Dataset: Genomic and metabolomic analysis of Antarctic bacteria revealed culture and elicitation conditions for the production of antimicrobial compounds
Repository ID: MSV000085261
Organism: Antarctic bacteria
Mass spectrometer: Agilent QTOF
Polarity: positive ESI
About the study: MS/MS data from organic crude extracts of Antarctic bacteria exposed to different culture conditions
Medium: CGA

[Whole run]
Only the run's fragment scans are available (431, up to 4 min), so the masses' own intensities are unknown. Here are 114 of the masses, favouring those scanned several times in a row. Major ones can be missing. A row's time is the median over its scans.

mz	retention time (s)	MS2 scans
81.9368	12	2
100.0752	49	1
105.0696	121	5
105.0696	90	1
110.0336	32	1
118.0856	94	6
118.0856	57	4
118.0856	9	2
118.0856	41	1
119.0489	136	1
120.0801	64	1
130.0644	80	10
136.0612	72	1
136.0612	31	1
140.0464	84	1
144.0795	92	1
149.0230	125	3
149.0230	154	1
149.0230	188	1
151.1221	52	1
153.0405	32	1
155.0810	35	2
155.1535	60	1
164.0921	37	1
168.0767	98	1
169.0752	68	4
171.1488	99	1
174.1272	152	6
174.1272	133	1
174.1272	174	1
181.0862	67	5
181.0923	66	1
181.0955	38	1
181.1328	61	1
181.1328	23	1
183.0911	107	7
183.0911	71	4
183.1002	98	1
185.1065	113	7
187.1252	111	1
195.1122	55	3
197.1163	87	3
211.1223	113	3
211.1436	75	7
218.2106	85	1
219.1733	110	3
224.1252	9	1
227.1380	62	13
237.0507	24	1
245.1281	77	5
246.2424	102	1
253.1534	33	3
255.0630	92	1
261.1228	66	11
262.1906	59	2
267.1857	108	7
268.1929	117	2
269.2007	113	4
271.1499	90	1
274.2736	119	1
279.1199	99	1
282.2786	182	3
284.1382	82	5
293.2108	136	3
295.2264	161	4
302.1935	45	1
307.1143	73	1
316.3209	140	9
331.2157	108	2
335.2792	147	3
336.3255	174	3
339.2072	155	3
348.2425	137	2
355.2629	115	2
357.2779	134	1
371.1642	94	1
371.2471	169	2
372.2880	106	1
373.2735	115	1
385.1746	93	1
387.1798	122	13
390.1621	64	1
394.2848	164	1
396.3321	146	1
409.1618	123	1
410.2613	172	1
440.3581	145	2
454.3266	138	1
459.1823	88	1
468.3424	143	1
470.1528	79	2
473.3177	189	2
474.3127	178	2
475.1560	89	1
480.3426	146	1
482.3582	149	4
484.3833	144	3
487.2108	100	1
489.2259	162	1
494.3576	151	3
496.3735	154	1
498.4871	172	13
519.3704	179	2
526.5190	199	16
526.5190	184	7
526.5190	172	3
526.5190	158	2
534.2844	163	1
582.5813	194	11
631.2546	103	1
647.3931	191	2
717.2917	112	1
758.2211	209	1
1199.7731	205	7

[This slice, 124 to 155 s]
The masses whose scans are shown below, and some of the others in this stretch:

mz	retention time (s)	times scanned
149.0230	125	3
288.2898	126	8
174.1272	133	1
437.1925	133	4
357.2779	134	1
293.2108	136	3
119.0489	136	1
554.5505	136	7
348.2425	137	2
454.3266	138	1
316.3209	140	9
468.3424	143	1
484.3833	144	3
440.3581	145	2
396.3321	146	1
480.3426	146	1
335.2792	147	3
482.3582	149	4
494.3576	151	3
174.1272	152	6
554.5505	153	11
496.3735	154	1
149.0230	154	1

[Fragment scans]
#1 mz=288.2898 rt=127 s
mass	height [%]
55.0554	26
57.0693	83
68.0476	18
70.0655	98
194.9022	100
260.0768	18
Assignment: Ion formula probably C17H38NO2+. (p = 0.71).
Structure candidates for C17H34O2 [M+NH4]+, most likely first: 0.14 Isopropyl myristate, CCCCCCCCCCCCCC(=O)OC(C)C; 0.03 Ethyl pentadecanoate, CCCCCCCCCCCCCCC(=O)OCC; 0.83 other
Peak assignments: 55.0554 = C4H7+; 57.0693 = C4H9+; 70.0655 = C4H8N+

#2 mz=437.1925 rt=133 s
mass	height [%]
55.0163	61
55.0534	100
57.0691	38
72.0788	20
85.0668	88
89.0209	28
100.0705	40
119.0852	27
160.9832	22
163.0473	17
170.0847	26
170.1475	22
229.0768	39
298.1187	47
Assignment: Ion formula probably C24H30NaO6+. A better scan would help confirm this. (p = 0.85).
Structure candidates for C24H30O6 [M+Na]+, most likely first: 0.24 Eplerenone, COC(=O)C1CC2=CC(=O)CCC2(C)C23OC2CC2(C)C(CCC24CCC(=O)O4)C13; 0.76 other
Peak assignments: 55.0534 = C4H7+; 57.0691 = C4H9+; 119.0852 = C9H11+

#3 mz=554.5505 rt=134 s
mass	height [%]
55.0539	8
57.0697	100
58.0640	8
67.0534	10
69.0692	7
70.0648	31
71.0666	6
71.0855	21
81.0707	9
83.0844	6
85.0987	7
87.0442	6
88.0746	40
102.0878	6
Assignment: Ion formula probably C35H72NO3+. (p = 0.88).
Peak assignments: 55.0539 = C4H7+; 57.0697 = C4H9+; 67.0534 = C5H7+; 69.0692 = C5H9+; 71.0855 = C5H11+; 81.0707 = C6H9+; 83.0844 = C6H11+; 87.0442 = C4H7O2+

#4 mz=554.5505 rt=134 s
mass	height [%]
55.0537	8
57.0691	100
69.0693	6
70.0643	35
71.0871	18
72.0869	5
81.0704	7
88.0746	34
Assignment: Ion formula probably C35H72NO3+. (p = 0.88).
Peak assignments: 55.0537 = C4H7+; 57.0691 = C4H9+; 69.0693 = C5H9+; 81.0704 = C6H9+

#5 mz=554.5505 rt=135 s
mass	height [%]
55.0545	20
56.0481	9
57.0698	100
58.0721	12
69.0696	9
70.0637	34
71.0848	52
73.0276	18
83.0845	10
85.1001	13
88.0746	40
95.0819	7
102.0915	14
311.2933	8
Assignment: Ion formula probably C35H72NO3+. (p = 0.88).
Peak assignments: 55.0545 = C4H7+; 57.0698 = C4H9+; 69.0696 = C5H9+; 71.0848 = C5H11+; 73.0276 = C3H5O2+; 83.0845 = C6H11+; 85.1001 = C6H13+; 311.2933 = C20H39O2+

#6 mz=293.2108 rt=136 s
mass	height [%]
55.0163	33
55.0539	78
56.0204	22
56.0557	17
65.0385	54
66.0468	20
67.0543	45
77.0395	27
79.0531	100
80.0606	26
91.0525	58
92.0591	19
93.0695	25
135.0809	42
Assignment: Likely formula C18H28O3 ([M+H]+, ion C18H29O3+). (p = 0.84).
Peak assignments: 55.0163 = C3H3O+; 55.0539 = C4H7+; 65.0385 = C5H5+; 67.0543 = C5H7+; 77.0395 = C6H5+; 79.0531 = C6H7+; 91.0525 = C7H7+; 93.0695 = C7H9+; 135.0809 = C9H11O+

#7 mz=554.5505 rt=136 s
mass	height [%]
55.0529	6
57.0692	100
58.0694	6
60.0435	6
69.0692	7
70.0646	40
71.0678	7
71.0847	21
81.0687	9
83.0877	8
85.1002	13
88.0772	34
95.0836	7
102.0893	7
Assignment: Ion formula probably C35H72NO3+. (p = 0.88).
Peak assignments: 55.0529 = C4H7+; 57.0692 = C4H9+; 69.0692 = C5H9+; 71.0847 = C5H11+; 81.0687 = C6H9+; 85.1002 = C6H13+; 95.0836 = C7H11+

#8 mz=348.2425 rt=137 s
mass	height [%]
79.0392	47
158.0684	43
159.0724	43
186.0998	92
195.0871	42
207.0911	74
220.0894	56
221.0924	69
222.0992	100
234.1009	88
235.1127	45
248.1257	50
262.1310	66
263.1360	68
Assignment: Not annotated.

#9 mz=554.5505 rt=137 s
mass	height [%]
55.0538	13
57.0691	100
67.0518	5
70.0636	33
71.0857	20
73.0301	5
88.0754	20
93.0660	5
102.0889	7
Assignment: Ion formula probably C35H72NO3+. (p = 0.88).
Peak assignments: 55.0538 = C4H7+; 57.0691 = C4H9+; 71.0857 = C5H11+

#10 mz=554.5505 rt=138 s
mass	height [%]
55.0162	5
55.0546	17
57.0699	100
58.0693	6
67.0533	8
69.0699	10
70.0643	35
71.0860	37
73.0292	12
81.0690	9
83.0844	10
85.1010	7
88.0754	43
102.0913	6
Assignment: Ion formula probably C35H72NO3+. (p = 0.88).
Peak assignments: 55.0162 = C3H3O+; 55.0546 = C4H7+; 57.0699 = C4H9+; 67.0533 = C5H7+; 69.0699 = C5H9+; 71.0860 = C5H11+; 73.0292 = C3H5O2+; 81.0690 = C6H9+; 83.0844 = C6H11+; 85.1010 = C6H13+

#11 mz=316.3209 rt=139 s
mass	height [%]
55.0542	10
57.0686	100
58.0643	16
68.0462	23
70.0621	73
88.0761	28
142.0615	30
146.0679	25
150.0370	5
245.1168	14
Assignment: Ion formula C19H42NO2+; adduct and structure open. A better scan would help confirm this. Some main peaks are unassigned, so the spectrum may be mixed.

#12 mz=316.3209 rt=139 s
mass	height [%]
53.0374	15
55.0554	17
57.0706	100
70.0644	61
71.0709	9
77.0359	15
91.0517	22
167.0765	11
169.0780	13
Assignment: [M+H]+ of C19H41NO2; a weak lead is 2-[2-hydroxyethyl(pentadecyl)amino]ethanol, CCCCCCCCCCCCCCCN(CCO)CCO or something close to it. (p = 0.52). Class: Organonitrogen compounds.
Peak assignments: 53.0374 = C4H5+; 55.0554 = C4H7+; 57.0706 = C4H9+; 70.0644 = C4H8N+

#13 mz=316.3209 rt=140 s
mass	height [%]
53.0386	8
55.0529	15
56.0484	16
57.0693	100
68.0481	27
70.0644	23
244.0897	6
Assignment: [M+H]+ of C19H41NO2; a weak lead is 2-[2-hydroxyethyl(pentadecyl)amino]ethanol, CCCCCCCCCCCCCCCN(CCO)CCO or something close to it. (p = 0.55). Class: Organonitrogen compounds.
Peak assignments: 53.0386 = C4H5+; 55.0529 = C4H7+; 56.0484 = C3H6N+; 57.0693 = C4H9+; 68.0481 = C4H6N+; 70.0644 = C4H8N+

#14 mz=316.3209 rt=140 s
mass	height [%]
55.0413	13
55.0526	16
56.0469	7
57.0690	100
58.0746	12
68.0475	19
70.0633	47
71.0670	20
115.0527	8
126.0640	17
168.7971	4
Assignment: [M+H]+ of C19H41NO2; a weak lead is 2-[2-hydroxyethyl(pentadecyl)amino]ethanol, CCCCCCCCCCCCCCCN(CCO)CCO or something close to it. (p = 0.54). Class: Organonitrogen compounds.
Peak assignments: 55.0526 = C4H7+; 57.0690 = C4H9+; 70.0633 = C4H8N+

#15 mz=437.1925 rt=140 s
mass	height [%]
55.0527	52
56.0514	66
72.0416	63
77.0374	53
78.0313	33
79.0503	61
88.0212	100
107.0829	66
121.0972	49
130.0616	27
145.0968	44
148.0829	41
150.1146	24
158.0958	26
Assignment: Ion formula probably C24H30NaO6+. A better scan would help confirm this. (p = 0.81).
Structure candidates for C24H30O6 [M+Na]+, most likely first: 0.24 Eplerenone, COC(=O)C1CC2=CC(=O)CCC2(C)C23OC2CC2(C)C(CCC24CCC(=O)O4)C13; 0.76 other
Peak assignments: 55.0527 = C4H7+

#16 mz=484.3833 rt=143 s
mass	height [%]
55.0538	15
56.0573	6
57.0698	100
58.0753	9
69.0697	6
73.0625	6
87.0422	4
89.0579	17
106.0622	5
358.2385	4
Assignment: Likely formula C24H50O8 ([M+NH4]+, ion C24H54NO8+). (p = 0.88). Class: Organooxygen compounds.
Structure candidates for C24H50O8 [M+NH4]+, most likely first: 0.50 CCCCCCCCCCOCCOCCOCCOCCOCCOCCOCCO; 0.05 CC(C)CCCCCCCOCCOCCOCCOCCOCCOCCOCCO; 0.04 CCCCCCCCOCCOCCOCCOCCOCCOCCOCCOCC; 0.41 other
Peak assignments: 55.0538 = C4H7+; 57.0698 = C4H9+; 69.0697 = C5H9+; 87.0422 = C4H7O2+; 89.0579 = C4H9O2+

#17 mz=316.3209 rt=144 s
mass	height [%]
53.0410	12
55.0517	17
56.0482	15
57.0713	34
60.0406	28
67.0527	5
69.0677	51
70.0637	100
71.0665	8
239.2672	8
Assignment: Ion formula C19H42NO2+; adduct and structure open. A better scan would help confirm this.

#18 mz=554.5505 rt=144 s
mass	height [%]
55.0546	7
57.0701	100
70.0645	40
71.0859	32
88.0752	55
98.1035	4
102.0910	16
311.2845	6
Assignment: Ion formula probably C35H72NO3+. (p = 0.88).
Peak assignments: 55.0546 = C4H7+; 57.0701 = C4H9+; 71.0859 = C5H11+

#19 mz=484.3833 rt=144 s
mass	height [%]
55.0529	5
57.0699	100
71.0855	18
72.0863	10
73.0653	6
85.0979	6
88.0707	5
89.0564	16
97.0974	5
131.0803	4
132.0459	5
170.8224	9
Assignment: [M+NH4]+ of C24H50O8; a weak lead is CCCCCCCCCCOCCOCCOCCOCCOCCOCCOCCO or something close to it. (p = 0.54). Class: Organooxygen compounds. A better scan would help confirm this.
Peak assignments: 55.0529 = C4H7+; 57.0699 = C4H9+; 71.0855 = C5H11+; 73.0653 = C4H9O+

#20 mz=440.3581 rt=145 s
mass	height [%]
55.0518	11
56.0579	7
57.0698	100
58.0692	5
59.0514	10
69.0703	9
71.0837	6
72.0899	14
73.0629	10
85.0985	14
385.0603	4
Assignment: [M+NH4]+ of C22H46O7; a weak lead is CCCCCCCCCCOCCOCCOCCOCCOCCOCCO or something close to it. A better scan would help confirm this. (p = 0.66).
Peak assignments: 57.0698 = C4H9+; 69.0703 = C5H9+; 71.0837 = C5H11+

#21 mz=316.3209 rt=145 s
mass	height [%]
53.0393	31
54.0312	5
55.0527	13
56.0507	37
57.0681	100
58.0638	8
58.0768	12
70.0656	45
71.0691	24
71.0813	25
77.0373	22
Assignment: Likely formula C19H41NO2 ([M+H]+, ion C19H42NO2+). (p = 0.85).
Structure candidates for C19H41NO2 [M+H]+, most likely first: 0.33 2-[2-hydroxyethyl(pentadecyl)amino]ethanol, CCCCCCCCCCCCCCCN(CCO)CCO; 0.67 other
Peak assignments: 53.0393 = C4H5+; 55.0527 = C4H7+; 56.0507 = C3H6N+; 57.0681 = C4H9+; 58.0638 = C3H8N+; 70.0656 = C4H8N+

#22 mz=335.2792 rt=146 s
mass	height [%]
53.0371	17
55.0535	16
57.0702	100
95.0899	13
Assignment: Ion formula probably C18H39O5+. (p = 0.72).
Structure candidates for C18H38O5 [M+H]+, most likely first: 0.25 2-[2-[2-(2-decoxyethoxy)ethoxy]ethoxy]ethanol, CCCCCCCCCCOCCOCCOCCOCCO; 0.04 2-[2-[2-[2-(8-methylnonoxy)ethoxy]ethoxy]ethoxy]ethanol, CC(C)CCCCCCCOCCOCCOCCOCCO; 0.03 2-[2-[2-[2-(3-methylnonoxy)ethoxy]ethoxy]ethoxy]ethanol, CCCCCCC(C)CCOCCOCCOCCOCCO; 0.68 other
Peak assignments: 53.0371 = C4H5+; 55.0535 = C4H7+; 57.0702 = C4H9+

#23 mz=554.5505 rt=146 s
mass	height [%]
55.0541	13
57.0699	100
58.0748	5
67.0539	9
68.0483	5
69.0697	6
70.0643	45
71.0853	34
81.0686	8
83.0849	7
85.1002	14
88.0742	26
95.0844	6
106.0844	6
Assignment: Ion formula probably C35H72NO3+. (p = 0.88).
Peak assignments: 55.0541 = C4H7+; 57.0699 = C4H9+; 67.0539 = C5H7+; 69.0697 = C5H9+; 71.0853 = C5H11+; 81.0686 = C6H9+; 83.0849 = C6H11+; 85.1002 = C6H13+; 95.0844 = C7H11+

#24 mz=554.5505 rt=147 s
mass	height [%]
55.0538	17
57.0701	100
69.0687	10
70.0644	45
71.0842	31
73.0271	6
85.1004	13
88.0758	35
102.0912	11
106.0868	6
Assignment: Ion formula probably C35H72NO3+. (p = 0.88).
Peak assignments: 55.0538 = C4H7+; 57.0701 = C4H9+; 69.0687 = C5H9+; 71.0842 = C5H11+; 73.0271 = C3H5O2+; 85.1004 = C6H13+

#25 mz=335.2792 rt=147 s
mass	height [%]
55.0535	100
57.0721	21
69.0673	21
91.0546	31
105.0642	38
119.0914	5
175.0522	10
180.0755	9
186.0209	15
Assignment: Likely formula C18H38O5 ([M+H]+, ion C18H39O5+). (p = 0.92). Class: Organooxygen compounds. A better scan would help confirm this.
Structure candidates for C18H38O5 [M+H]+, most likely first: 0.42 2-[2-[2-(2-decoxyethoxy)ethoxy]ethoxy]ethanol, CCCCCCCCCCOCCOCCOCCOCCO; 0.05 2-[2-[2-[2-(3-methylnonoxy)ethoxy]ethoxy]ethoxy]ethanol, CCCCCCC(C)CCOCCOCCOCCOCCO; 0.53 other
Peak assignments: 55.0535 = C4H7+; 91.0546 = C7H7+

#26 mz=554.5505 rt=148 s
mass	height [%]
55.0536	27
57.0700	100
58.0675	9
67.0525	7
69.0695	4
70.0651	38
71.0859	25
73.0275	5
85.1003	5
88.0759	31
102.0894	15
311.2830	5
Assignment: Ion formula probably C35H72NO3+. (p = 0.88).
Peak assignments: 55.0536 = C4H7+; 57.0700 = C4H9+; 67.0525 = C5H7+; 69.0695 = C5H9+; 71.0859 = C5H11+; 73.0275 = C3H5O2+; 85.1003 = C6H13+

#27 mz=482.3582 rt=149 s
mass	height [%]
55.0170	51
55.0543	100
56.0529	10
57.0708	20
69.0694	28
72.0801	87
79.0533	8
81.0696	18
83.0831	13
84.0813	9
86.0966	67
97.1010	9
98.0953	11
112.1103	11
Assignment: Tentative formulas, best first: C24H53NO6P+, score 0.28; C31H48NO3+, score 0.21. Small ions: 112.1103 C7H14N+, 98.0953 C6H12N+, 97.1010 C7H13+, 86.0966 C5H12N+, 84.0813 C5H10N+, 72.0801 C4H10N+, 69.0694 C5H9+, 57.0708 C4H9+, 55.0543 C4H7+, 55.0170 C3H3O+. Often a marker: 86.0966 (leucine or isoleucine immonium); isomers are possible.

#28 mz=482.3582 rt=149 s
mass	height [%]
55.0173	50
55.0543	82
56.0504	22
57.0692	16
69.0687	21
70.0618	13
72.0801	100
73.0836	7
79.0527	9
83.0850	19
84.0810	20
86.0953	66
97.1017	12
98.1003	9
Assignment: Small ions: 97.1017 C7H13+, 86.0953 C5H12N+, 84.0810 C5H10N+, 83.0850 C6H11+, 72.0801 C4H10N+, 69.0687 C5H9+, 57.0692 C4H9+, 56.0504 C3H6N+, 55.0543 C4H7+, 55.0173 C3H3O+. Often a marker: 86.0953 (leucine or isoleucine immonium), 84.0810 (lysine or pipecolate immonium); isomers are possible.

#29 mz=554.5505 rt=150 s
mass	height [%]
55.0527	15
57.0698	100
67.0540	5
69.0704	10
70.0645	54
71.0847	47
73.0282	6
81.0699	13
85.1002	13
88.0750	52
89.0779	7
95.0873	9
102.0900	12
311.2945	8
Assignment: Ion formula probably C35H72NO3+. (p = 0.88).
Peak assignments: 55.0527 = C4H7+; 57.0698 = C4H9+; 67.0540 = C5H7+; 69.0704 = C5H9+; 71.0847 = C5H11+; 73.0282 = C3H5O2+; 81.0699 = C6H9+; 85.1002 = C6H13+; 311.2945 = C20H39O2+

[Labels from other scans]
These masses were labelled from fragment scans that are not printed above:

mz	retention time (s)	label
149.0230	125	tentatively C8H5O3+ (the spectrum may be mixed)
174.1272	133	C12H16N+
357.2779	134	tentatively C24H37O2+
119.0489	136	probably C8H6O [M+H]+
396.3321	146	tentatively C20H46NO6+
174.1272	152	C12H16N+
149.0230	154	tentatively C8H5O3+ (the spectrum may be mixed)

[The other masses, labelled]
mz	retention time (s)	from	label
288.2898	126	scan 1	tentatively C17H38NO2+
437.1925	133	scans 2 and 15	tentatively C24H30NaO6+
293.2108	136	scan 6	probably C18H28O3 [M+H]+
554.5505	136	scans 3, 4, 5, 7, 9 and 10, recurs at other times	tentatively C35H72NO3+ (perhaps background, or a peak's tail)
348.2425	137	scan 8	unknown
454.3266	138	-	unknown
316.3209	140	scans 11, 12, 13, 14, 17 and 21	tentatively 2-[2-hydroxyethyl(pentadecyl)amino]ethanol or an isomer, C19H41NO2 [M+H]+, usually a lab contaminant
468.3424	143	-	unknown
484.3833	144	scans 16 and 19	tentatively CCCCCCCCCCOCCOCCOCCOCCOCCOCCOCCO or an isomer, C24H50O8 [M+NH4]+, usually a lab contaminant
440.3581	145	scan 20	tentatively CCCCCCCCCCOCCOCCOCCOCCOCCOCCO or an isomer, C22H46O7 [M+NH4]+, usually a lab contaminant
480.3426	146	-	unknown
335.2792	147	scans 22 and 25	probably C18H38O5 [M+H]+
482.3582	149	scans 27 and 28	unknown
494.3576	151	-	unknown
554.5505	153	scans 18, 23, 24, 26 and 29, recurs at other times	tentatively C35H72NO3+ (perhaps background, or a peak's tail)
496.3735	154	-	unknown